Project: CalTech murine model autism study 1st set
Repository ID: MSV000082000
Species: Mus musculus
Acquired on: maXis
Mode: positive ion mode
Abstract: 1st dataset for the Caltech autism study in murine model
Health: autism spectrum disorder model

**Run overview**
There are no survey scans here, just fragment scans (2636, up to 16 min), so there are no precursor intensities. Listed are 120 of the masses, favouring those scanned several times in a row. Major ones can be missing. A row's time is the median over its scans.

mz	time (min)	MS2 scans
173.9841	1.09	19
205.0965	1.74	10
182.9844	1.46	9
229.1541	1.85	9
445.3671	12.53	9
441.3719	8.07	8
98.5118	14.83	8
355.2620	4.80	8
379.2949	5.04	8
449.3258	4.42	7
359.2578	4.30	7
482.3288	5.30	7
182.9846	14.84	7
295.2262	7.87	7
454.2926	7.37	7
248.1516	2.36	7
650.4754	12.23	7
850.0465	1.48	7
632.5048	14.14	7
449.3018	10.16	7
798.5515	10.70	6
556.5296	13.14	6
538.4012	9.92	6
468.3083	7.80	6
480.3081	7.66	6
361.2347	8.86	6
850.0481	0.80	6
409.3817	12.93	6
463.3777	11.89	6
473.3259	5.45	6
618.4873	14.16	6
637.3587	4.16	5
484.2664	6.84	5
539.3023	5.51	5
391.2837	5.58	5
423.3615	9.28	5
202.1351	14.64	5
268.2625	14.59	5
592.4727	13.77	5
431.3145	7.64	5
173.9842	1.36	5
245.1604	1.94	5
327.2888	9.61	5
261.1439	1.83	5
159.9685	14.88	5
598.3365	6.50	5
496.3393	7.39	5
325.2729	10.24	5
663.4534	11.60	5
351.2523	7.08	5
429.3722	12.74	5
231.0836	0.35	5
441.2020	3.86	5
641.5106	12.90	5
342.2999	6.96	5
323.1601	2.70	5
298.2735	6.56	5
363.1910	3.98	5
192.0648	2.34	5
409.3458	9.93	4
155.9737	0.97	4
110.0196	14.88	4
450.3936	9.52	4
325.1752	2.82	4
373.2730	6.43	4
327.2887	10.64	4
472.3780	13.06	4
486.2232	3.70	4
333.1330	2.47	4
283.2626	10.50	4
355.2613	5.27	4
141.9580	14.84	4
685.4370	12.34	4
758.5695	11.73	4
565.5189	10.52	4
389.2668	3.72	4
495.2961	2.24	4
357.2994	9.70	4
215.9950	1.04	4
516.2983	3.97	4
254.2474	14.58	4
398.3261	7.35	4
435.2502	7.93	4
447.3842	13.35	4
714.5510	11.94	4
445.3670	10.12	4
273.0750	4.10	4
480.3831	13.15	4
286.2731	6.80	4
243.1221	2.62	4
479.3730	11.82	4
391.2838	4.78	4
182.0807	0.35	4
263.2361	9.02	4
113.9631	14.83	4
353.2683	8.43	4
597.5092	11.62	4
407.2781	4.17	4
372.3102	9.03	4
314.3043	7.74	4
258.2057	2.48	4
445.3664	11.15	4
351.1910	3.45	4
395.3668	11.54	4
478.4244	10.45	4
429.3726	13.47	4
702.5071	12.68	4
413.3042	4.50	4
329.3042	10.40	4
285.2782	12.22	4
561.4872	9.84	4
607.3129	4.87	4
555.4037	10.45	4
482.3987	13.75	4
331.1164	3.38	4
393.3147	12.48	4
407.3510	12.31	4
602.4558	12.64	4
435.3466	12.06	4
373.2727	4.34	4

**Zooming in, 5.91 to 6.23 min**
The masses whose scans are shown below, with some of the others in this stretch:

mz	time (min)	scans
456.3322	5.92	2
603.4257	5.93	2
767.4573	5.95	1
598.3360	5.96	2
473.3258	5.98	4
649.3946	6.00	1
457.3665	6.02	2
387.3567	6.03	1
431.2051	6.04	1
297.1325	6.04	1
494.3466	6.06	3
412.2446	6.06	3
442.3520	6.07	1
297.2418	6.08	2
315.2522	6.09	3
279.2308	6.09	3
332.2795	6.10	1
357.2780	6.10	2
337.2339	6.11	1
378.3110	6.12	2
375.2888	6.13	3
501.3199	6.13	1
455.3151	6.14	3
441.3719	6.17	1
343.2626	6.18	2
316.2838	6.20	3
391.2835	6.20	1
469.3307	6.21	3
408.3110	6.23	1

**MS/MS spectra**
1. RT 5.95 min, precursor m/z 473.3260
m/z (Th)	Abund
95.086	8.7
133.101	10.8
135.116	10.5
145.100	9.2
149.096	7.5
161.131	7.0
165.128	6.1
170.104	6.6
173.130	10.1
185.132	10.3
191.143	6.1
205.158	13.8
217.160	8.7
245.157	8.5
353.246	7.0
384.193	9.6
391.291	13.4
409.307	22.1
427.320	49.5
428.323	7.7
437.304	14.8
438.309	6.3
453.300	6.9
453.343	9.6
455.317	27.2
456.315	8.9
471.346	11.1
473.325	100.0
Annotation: Tentative composition C29H45O5+. This scan alone may not settle the call.

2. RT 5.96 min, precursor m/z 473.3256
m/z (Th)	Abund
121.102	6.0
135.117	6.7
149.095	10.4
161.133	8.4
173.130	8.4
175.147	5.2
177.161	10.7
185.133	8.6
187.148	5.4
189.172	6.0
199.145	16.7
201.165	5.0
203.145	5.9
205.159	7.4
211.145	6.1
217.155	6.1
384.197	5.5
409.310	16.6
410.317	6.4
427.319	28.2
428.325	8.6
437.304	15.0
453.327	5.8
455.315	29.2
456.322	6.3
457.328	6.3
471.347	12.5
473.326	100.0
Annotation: Tentative composition C29H45O5+. This scan alone may not settle the call.

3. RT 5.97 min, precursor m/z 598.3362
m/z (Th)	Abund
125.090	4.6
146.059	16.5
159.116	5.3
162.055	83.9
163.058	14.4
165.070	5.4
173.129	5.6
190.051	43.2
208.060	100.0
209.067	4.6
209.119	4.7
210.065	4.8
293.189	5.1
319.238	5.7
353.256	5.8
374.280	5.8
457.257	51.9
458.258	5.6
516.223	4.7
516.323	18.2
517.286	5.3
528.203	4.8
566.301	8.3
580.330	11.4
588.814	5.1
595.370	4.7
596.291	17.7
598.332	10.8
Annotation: Tentative composition C34H48NO8+. (p = 0.51).
Peak assignments: 146.059 = C9H8NO+; 159.116 = C12H15+; 162.055 = C9H8NO2+; 165.070 = C13H9+; 208.060 = C10H10NO4+; 293.189 = C21H25O+; 457.257 = C27H37O6+; 598.332 = C34H48NO8+ precursor

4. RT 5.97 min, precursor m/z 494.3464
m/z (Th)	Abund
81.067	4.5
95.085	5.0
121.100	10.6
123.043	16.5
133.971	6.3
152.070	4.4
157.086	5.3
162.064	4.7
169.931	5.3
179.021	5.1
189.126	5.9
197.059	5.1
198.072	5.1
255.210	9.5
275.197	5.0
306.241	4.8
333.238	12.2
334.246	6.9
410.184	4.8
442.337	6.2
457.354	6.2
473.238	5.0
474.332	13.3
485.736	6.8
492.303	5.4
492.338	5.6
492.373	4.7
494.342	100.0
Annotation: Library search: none. No confident formula. By mass alone: 157.086 C8H13O3+, 121.100 C9H13+, 95.085 C7H11+.

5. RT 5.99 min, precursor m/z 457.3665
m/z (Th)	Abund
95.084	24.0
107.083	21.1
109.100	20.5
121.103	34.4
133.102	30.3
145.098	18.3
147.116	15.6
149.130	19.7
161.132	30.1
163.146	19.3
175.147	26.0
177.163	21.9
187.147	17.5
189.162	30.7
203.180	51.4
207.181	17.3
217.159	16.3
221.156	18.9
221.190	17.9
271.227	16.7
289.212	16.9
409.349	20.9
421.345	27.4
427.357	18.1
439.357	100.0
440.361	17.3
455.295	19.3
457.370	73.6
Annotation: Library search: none. No confident formula. Neutral losses: 2 H2O to 421.345. By mass alone: 161.132 C12H17+, 147.116 C11H15+, 109.100 C8H13+.

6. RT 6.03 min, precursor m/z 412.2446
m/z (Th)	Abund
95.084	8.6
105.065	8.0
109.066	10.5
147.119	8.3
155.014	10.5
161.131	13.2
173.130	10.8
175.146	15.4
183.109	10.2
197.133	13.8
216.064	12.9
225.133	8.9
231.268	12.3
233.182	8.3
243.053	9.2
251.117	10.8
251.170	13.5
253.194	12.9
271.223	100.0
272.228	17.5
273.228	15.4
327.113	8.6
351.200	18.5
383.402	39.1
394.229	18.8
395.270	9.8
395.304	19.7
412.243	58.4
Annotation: The ion is C18H39NO7P+.

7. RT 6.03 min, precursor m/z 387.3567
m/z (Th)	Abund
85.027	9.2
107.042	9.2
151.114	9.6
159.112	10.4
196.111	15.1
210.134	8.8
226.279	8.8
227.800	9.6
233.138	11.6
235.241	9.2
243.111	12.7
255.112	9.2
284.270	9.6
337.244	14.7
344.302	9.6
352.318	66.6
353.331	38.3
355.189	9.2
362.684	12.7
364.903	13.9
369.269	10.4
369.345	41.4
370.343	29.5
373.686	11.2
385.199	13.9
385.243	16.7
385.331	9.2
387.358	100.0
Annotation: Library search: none. No confident formula. Neutral losses: H2O to 369.345, H2O + NH3 to 352.318. By mass alone: 159.112 C7H15N2O2+, 85.027 C4H5O2+.

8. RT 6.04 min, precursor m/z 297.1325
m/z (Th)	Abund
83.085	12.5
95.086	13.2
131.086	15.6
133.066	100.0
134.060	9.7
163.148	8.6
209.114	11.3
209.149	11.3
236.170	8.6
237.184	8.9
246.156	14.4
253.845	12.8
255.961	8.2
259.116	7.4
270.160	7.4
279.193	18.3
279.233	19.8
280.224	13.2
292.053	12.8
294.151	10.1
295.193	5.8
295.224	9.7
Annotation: Tentative composition C15H21O6+. Possibly formed in the source. Some main peaks are unassigned, so the spectrum may be mixed.

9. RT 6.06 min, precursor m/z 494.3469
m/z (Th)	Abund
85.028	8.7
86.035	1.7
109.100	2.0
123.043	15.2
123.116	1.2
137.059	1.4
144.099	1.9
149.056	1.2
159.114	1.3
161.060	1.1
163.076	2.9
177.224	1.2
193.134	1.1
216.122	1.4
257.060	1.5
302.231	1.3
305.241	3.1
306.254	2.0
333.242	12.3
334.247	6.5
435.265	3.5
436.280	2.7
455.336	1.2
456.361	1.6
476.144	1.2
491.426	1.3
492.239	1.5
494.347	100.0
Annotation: Tentative composition C28H48NO6+. (p = 0.83).
Peak assignments: 85.028 = C4H5O2+; 109.100 = C8H13+; 123.043 = C7H7O2+; 123.116 = C9H15+; 137.059 = C8H9O2+; 216.122 = C10H18NO4+; 302.231 = C16H32NO4+; 306.254 = C20H34O2+•; 333.242 = C21H33O3+; 436.280 = C25H40O6+•; 455.336 = C26H47O6+ loss of C2HN; 494.347 = C28H48NO6+ precursor

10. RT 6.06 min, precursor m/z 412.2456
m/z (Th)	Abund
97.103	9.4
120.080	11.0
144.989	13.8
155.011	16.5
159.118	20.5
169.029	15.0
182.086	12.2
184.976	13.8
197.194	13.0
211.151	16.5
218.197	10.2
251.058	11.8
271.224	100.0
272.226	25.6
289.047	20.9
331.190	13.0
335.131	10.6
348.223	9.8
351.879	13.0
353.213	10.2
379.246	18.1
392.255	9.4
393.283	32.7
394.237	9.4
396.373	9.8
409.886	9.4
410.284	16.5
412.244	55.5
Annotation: lysophosphatidylethanolamine; LPE 13:0; C18H38NO7P; [M+H]+.
Peak assignments: 120.080 = C8H10N+; 144.989 = CH6O6P+; 412.244 = C18H39NO7P+ precursor

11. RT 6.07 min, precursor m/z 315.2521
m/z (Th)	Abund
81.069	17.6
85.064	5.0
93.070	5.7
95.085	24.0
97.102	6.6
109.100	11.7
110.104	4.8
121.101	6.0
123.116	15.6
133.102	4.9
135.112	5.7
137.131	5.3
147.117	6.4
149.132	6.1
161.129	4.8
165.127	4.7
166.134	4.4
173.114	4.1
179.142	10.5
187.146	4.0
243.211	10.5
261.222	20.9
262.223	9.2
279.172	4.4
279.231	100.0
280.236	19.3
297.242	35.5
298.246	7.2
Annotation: The ion is C18H35O4+. (p = 1.00).
Peak assignments: 81.069 = C6H9+; 85.064 = C5H9O+; 93.070 = C7H9+; 95.085 = C7H11+; 109.100 = C8H13+; 121.101 = C9H13+; 123.116 = C9H15+; 133.102 = C10H13+; 137.131 = C10H17+; 147.117 = C11H15+; 149.132 = C11H17+; 165.127 = C11H17O+; 243.211 = C18H27+; 279.231 = C18H31O2+ loss of 2 H2O; 297.242 = C18H33O3+ loss of H2O

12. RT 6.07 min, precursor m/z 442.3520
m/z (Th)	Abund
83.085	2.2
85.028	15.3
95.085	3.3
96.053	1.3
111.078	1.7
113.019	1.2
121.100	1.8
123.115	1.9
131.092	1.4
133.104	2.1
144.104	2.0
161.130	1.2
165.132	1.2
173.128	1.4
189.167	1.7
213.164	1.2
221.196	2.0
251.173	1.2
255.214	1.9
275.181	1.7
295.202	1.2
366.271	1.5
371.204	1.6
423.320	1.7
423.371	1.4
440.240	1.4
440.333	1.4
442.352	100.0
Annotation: Tentative composition C25H48NO5+. (p = 0.82). Class: Fatty Acyls.
Peak assignments: 83.085 = C6H11+; 85.028 = C4H5O2+; 95.085 = C7H11+; 121.100 = C9H13+; 213.164 = C16H21+; 442.352 = C25H48NO5+ precursor

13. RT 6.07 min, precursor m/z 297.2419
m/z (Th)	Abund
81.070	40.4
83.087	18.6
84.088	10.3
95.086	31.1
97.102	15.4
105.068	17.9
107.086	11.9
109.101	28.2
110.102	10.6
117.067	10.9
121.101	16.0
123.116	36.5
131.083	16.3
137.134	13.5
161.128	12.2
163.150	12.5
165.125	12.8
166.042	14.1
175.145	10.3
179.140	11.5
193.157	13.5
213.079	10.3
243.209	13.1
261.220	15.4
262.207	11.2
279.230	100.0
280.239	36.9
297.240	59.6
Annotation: The ion is C18H33O3+. (p = 1.00).
Peak assignments: 81.070 = C6H9+; 95.086 = C7H11+; 107.086 = C8H11+; 109.101 = C8H13+; 121.101 = C9H13+; 123.116 = C9H15+; 243.209 = C18H27+ loss of 3 H2O; 261.220 = C18H29O+ loss of 2 H2O; 279.230 = C18H31O2+ loss of H2O; 297.240 = C18H33O3+ precursor

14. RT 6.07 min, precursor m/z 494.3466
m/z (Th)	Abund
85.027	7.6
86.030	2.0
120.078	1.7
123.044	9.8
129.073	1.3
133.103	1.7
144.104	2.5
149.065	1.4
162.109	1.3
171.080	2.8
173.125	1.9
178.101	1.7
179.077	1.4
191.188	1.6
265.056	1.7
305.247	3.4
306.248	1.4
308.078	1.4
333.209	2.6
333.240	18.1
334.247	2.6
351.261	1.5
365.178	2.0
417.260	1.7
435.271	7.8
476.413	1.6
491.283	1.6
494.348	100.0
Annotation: Tentative composition C28H48NO6+. (p = 0.83).
Peak assignments: 123.044 = C7H7O2+; 171.080 = C12H11O+; 305.247 = C20H33O2+; 333.240 = C21H33O3+; 435.271 = C25H39O6+ loss of C3H9N; 494.348 = C28H48NO6+ precursor

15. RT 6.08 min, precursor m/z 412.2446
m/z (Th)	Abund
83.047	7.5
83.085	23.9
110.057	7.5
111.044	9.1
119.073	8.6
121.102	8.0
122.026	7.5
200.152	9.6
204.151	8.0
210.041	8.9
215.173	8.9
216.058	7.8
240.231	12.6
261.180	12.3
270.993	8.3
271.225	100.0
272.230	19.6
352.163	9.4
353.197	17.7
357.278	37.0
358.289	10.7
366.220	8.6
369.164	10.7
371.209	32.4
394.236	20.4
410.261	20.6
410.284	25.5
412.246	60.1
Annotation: Level 3: LPE 13:0 | C18H38NO7P | [M+H]+.
Peak assignments: 83.085 = C6H11+; 111.044 = C6H7O2+; 121.102 = C9H13+; 240.231 = C15H30NO+; 271.225 = C16H31O3+; 394.236 = C18H37NO6P+ loss of H2O; 412.246 = C18H39NO7P+ precursor

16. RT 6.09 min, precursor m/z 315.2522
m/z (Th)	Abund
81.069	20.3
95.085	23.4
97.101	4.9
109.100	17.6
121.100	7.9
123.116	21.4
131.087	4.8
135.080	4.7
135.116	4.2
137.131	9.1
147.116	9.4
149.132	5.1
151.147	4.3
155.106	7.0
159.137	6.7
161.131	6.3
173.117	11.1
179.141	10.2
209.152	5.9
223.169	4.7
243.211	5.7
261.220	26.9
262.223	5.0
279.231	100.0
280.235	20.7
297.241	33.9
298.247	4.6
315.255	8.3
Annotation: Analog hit: FA 18:2;O | [M+H]+ | delta +18.0106 | +H2O. Ion formula C18H35O4+. The formula is firmer than the structure.
Peak assignments: 81.069 = C6H9+; 95.085 = C7H11+; 97.101 = C7H13+; 109.100 = C8H13+; 123.116 = C9H15+; 135.116 = C10H15+; 137.131 = C10H17+; 147.116 = C11H15+; 149.132 = C11H17+; 151.147 = C11H19+; 161.131 = C12H17+; 243.211 = C18H27+; 261.220 = C18H29O+ loss of 3 H2O; 279.231 = C18H31O2+ loss of 2 H2O; 297.241 = C18H33O3+ loss of H2O; 315.255 = C18H35O4+ precursor

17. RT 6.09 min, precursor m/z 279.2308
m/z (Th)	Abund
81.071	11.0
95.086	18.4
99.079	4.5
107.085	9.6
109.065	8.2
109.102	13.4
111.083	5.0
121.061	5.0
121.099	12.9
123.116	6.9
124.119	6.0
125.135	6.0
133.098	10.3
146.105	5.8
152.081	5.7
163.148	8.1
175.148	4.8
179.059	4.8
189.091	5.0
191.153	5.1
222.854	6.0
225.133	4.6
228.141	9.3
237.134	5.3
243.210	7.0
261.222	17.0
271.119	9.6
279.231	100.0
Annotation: The ion is C18H31O2+.

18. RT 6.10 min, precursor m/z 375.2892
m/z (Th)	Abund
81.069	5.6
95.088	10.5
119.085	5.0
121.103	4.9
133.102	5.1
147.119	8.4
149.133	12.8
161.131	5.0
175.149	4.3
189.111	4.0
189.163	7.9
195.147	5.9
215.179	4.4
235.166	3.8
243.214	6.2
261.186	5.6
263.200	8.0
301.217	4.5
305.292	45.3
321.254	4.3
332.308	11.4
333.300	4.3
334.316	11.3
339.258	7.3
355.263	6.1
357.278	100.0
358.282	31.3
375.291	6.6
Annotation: The ion is C24H39O3+.

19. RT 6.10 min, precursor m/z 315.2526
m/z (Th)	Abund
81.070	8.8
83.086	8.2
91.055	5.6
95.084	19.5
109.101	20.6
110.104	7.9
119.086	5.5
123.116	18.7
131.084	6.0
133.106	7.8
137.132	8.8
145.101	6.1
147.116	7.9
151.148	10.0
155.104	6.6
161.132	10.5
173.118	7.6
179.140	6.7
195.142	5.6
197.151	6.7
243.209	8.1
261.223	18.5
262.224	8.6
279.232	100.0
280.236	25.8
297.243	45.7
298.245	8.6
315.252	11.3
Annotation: The ion is C18H35O4+. (p = 1.00).
Peak assignments: 81.070 = C6H9+; 91.055 = C7H7+; 109.101 = C8H13+; 119.086 = C9H11+; 123.116 = C9H15+; 137.132 = C10H17+; 145.101 = C11H13+; 147.116 = C11H15+; 151.148 = C11H19+; 161.132 = C12H17+; 243.209 = C18H27+; 279.232 = C18H31O2+ loss of 2 H2O; 297.243 = C18H33O3+ loss of H2O; 315.252 = C18H35O4+ precursor

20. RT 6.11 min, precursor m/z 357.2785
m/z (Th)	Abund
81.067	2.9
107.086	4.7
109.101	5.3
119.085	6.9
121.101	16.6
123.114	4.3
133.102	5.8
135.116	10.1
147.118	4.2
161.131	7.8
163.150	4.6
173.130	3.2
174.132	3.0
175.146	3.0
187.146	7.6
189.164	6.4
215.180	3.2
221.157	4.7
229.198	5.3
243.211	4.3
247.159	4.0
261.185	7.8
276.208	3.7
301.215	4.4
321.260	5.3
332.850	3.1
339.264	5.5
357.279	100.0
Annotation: The ion is C24H37O2+.

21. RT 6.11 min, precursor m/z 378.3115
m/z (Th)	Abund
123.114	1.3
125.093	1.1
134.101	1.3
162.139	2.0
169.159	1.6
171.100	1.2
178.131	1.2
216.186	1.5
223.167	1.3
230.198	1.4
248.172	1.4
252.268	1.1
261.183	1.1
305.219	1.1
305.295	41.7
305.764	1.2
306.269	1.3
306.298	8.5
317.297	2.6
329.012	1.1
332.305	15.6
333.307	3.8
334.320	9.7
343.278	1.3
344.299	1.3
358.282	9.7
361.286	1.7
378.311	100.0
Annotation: C22H40N3O2+; most likely C22H39N3O2 as [M+H]+. No structure assigned. (p = 0.91). Class: Carboxylic acids and derivatives.
Ranked candidates for C22H39N3O2 [M+H]+: CCCCCCCCCCCCCCCC1NC(C(=O)O)Cc2[nH]cnc21 (in silico) (19%); other (81%)
Peak assignments: 305.295 = C20H37N2+ loss of C2H3NO2; 332.305 = C21H38N3+ loss of CH2O2; 334.320 = C21H40N3+ loss of CO2; 378.311 = C22H40N3O2+ precursor

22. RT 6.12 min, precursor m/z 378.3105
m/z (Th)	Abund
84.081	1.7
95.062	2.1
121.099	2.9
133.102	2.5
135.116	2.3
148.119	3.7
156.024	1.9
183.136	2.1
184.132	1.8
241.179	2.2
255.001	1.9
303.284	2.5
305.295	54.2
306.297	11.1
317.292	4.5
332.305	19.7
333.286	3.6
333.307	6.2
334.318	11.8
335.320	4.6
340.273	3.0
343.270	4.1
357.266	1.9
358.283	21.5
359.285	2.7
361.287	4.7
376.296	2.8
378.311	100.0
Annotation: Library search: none. Ranked ion formulas (unconfirmed): C22H40N3O2+, score 0.94. Top candidate: [M+H]+ of C22H39N3O2. Assuming C22H40N3O2+: peaks explained: 332.305 C21H38N3+, 305.295 C20H37N2+, 135.116 C10H15+. Neutral losses: CH2O2 to 332.305.

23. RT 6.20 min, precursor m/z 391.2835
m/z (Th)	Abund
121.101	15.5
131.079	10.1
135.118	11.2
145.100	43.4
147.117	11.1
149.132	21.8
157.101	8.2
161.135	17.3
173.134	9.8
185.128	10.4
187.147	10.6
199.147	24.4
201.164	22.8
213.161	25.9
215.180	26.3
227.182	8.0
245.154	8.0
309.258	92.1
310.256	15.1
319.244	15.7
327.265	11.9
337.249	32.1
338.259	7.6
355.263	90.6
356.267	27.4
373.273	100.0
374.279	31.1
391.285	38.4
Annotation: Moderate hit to 12-Ketolithocholic acid, C12CCC(C(C)CCC(=O)O)C1(C)C(=O)CC1C2CCC2CC(O)CCC21C; C24H38O4 as [M+H]+. The formula is firmer than the structure. Compound class: Lipids and lipid-like molecules > Steroids and steroid derivatives.
Peak assignments: 121.101 = C9H13+; 145.100 = C11H13+; 147.117 = C11H15+; 149.132 = C11H17+; 157.101 = C12H13+; 187.147 = C14H19+; 199.147 = C15H19+; 245.154 = C16H21O2+; 309.258 = C23H33+; 355.263 = C24H35O2+ loss of 2 H2O; 373.273 = C24H37O3+ loss of H2O; 391.285 = C24H39O4+ precursor

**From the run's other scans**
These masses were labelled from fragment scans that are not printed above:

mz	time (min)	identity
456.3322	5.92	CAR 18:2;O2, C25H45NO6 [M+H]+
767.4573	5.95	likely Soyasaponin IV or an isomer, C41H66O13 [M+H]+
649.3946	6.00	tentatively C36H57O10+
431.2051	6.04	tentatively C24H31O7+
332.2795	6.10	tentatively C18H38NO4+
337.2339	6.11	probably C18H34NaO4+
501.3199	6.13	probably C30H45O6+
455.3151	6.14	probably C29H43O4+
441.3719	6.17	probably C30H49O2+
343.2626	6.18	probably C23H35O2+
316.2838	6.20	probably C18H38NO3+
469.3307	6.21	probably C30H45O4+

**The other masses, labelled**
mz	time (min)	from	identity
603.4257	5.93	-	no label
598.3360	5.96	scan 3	tentatively C34H48NO8+
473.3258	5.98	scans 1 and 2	tentatively C29H45O5+
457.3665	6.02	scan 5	no label
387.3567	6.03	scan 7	no label
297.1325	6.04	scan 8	tentatively C15H21O6+ (the spectrum may be mixed)
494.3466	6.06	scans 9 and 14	tentatively C28H48NO6+
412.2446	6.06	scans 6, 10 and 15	LPE 13:0, C18H38NO7P [M+H]+
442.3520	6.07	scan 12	tentatively C25H48NO5+
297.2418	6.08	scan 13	C18H33O3+
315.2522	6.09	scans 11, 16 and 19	C18H35O4+
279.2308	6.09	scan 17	probably C18H31O2+
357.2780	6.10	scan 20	probably C24H37O2+
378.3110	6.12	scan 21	probably C22H39N3O2 [M+H]+
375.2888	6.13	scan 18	probably C24H39O3+
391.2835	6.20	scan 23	tentatively 12-Ketolithocholic acid or an isomer, C24H38O4 [M+H]+
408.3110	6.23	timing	probably [M+NH4]+ of the molecule that gives 391.2835 (tentatively 12-Ketolithocholic acid or an isomer)

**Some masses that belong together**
- At 6.20 min, 2 masses probably come from one molecule, tentatively 12-Ketolithocholic acid or an isomer (C24H38O4): 391.2835 [M+H]+ and 408.3110 [M+NH4]+.